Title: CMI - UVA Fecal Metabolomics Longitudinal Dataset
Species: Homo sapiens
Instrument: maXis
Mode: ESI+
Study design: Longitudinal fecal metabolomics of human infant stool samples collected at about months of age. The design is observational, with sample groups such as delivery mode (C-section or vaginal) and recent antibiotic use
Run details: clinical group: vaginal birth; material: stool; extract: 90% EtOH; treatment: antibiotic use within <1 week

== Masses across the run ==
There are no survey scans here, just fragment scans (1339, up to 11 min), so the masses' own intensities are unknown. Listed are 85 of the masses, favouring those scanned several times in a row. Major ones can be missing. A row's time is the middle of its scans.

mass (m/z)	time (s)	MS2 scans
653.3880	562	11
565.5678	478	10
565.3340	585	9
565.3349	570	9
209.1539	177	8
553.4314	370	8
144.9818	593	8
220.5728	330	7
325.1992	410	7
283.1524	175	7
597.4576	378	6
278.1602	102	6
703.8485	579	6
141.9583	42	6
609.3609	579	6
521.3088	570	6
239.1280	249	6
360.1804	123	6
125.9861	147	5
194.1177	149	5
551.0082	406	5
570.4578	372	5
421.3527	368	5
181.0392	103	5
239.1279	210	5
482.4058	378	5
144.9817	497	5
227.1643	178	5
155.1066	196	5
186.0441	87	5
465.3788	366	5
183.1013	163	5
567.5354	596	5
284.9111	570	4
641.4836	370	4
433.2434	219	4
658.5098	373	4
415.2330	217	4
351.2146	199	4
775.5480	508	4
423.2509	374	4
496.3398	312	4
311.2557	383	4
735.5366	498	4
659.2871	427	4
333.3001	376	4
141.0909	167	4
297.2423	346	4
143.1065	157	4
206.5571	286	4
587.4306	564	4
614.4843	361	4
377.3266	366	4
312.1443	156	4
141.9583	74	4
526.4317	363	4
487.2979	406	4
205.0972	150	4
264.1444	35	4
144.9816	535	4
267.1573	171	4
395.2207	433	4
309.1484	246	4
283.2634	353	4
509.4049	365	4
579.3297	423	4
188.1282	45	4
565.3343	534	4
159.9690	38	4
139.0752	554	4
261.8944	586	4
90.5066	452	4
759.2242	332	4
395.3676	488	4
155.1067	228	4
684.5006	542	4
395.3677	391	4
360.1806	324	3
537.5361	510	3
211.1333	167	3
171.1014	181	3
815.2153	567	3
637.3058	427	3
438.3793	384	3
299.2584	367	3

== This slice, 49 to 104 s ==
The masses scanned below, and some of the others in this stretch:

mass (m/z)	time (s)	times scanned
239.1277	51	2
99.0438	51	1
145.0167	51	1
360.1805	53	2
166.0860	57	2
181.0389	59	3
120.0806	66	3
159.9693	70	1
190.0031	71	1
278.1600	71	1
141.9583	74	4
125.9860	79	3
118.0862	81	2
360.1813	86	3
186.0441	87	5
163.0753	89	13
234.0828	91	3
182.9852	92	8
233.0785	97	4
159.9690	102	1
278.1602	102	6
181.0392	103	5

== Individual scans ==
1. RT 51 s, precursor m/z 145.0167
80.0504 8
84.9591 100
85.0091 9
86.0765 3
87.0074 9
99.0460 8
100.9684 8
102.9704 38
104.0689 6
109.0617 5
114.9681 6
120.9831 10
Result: Likely inorganic or metal-containing ion. Estimated probability 0.80.

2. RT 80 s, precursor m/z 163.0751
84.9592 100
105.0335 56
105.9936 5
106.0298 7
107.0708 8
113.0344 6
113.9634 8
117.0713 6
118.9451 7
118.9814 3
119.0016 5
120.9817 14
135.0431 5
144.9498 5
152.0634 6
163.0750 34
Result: Ion C10H11O2+, likely [M+H]+ of C10H10O2; structure open. Much of the strong signal is not assigned to this ion.

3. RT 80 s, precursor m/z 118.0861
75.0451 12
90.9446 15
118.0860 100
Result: Best ion formula, uncertain: C5H12NO2+. A better scan would help confirm this.

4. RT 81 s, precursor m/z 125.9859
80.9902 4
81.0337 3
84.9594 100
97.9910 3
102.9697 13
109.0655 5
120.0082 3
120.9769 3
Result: Reads as calcium adduct ion (CaC3H4NO2+). Estimated probability 0.65.

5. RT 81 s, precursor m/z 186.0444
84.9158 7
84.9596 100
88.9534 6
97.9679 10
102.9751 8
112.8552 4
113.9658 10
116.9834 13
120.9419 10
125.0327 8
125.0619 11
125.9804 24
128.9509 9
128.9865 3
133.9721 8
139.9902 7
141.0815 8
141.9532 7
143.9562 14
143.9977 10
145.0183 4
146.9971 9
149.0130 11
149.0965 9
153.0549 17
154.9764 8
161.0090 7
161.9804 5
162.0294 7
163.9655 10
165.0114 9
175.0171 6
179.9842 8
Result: Neutral losses: C3H6 to 143.9977. No formula scored well. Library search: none.

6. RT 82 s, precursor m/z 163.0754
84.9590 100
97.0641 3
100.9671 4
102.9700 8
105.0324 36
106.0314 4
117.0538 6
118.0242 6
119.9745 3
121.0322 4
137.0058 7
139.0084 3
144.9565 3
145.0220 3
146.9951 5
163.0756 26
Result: The ion is C10H11O2+. Much of the strong signal is not assigned to this ion.

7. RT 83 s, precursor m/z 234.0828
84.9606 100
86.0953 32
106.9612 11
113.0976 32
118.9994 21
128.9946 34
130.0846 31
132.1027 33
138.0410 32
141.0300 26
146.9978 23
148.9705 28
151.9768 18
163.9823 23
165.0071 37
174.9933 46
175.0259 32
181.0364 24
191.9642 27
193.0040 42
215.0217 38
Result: Low-mass fragments fit 86.0953 C5H12N+. No formula scored well. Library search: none.

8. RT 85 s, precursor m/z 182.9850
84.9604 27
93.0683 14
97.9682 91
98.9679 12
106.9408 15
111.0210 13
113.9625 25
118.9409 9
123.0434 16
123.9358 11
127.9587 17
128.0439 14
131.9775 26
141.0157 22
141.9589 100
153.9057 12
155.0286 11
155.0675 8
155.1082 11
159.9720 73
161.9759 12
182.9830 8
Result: Likely inorganic or metal-containing ion. Estimated probability 0.80.

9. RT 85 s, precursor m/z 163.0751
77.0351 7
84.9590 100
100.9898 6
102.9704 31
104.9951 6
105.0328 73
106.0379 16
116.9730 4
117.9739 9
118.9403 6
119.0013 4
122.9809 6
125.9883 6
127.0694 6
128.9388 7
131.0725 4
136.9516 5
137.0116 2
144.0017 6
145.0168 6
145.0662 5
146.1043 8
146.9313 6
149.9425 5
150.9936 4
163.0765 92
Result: The ion is C10H11O2+.

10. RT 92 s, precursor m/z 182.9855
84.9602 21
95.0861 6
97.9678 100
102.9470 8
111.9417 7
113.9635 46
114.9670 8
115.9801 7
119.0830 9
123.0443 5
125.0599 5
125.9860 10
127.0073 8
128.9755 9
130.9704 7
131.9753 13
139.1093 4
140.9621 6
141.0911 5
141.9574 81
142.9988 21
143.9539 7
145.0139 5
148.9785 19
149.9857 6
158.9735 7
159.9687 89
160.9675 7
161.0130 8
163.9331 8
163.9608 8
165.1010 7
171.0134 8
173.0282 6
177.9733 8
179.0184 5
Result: Likely inorganic or metal-containing ion. Estimated probability 0.80.

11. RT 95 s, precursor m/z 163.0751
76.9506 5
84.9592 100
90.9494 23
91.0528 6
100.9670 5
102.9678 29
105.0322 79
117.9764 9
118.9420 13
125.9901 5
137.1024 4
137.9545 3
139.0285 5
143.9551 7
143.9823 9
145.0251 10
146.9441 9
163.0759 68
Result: Best ion formula, uncertain: C10H11O2+. A better scan would help confirm this.

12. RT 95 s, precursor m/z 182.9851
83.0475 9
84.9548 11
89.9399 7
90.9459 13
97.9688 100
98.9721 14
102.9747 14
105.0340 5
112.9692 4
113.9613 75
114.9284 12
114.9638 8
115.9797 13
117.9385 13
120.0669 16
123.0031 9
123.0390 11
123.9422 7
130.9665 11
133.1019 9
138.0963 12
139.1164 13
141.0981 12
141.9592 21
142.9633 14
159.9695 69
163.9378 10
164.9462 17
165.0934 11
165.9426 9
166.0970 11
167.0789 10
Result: Likely inorganic or metal-containing ion. A better scan would help confirm this. Estimated probability 0.78.

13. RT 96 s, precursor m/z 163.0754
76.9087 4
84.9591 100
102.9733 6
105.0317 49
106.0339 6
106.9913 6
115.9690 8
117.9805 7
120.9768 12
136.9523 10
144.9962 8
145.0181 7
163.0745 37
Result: Best ion formula, uncertain: C10H11O2+. A better scan would help confirm this. Much of the strong signal is not assigned to this ion.

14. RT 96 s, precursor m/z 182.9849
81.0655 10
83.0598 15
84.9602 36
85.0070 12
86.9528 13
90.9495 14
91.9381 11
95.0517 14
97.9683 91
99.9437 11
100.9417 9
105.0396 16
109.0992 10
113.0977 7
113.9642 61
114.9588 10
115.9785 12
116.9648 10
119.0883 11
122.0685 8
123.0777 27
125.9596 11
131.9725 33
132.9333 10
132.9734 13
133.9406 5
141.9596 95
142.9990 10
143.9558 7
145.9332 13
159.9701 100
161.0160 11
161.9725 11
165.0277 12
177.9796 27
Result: Likely inorganic or metal-containing ion. A better scan would help confirm this. Estimated probability 0.78.

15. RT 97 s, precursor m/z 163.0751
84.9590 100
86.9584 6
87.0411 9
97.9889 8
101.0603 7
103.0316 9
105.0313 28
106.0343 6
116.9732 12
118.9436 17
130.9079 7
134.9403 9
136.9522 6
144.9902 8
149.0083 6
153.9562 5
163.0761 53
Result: Best ion formula, uncertain: C10H11O2+. Much of the strong signal is not assigned to this ion.

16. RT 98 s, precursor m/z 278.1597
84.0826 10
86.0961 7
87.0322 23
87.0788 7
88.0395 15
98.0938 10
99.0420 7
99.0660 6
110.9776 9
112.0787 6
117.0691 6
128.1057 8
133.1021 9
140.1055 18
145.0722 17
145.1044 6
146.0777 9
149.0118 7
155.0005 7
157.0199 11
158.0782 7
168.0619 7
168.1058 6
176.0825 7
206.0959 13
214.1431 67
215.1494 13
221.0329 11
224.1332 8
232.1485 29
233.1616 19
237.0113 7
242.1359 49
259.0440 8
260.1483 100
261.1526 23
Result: Best ion formula, uncertain: C12H24NO6+. A better scan would help confirm this. Estimated probability 0.81.
Peak formulas, by exact mass: 86.0961 = C5H12N+; 88.0395 = C3H6NO2+; 117.0691 = C9H9+; 214.1431 = C11H20NO3+; 260.1483 = C12H22NO5+

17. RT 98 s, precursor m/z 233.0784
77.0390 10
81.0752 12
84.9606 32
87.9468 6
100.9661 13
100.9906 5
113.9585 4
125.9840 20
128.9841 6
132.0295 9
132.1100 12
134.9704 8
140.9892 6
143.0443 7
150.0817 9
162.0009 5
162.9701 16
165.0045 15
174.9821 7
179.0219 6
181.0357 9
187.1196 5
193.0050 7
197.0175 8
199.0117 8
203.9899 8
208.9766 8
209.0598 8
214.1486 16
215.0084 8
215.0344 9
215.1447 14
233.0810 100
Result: Low-mass fragments fit 77.0390 C6H5+. No formula scored well. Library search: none.

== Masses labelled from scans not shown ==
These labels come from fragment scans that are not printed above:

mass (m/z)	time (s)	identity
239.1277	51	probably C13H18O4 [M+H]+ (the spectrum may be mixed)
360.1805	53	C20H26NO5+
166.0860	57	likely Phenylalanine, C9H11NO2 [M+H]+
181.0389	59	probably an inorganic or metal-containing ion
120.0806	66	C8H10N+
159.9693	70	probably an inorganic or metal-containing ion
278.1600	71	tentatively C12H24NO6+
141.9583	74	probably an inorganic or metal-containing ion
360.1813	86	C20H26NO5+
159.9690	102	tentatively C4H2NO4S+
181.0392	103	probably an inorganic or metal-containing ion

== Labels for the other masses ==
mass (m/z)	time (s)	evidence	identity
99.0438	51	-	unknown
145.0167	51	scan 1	probably an inorganic or metal-containing ion
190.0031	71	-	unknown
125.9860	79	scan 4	probably a calcium adduct ion
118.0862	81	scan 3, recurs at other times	tentatively C5H12NO2+ (perhaps background, or a peak's tail)
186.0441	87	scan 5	unknown
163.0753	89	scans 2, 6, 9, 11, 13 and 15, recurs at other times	probably C10H10O2 [M+H]+ (the spectrum may be mixed) (perhaps background, or a peak's tail)
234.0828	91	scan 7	unknown
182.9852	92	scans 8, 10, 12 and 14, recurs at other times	probably an inorganic or metal-containing ion (perhaps background, or a peak's tail)
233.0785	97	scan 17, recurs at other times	unknown (perhaps background, or a peak's tail)
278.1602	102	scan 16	tentatively C12H24NO6+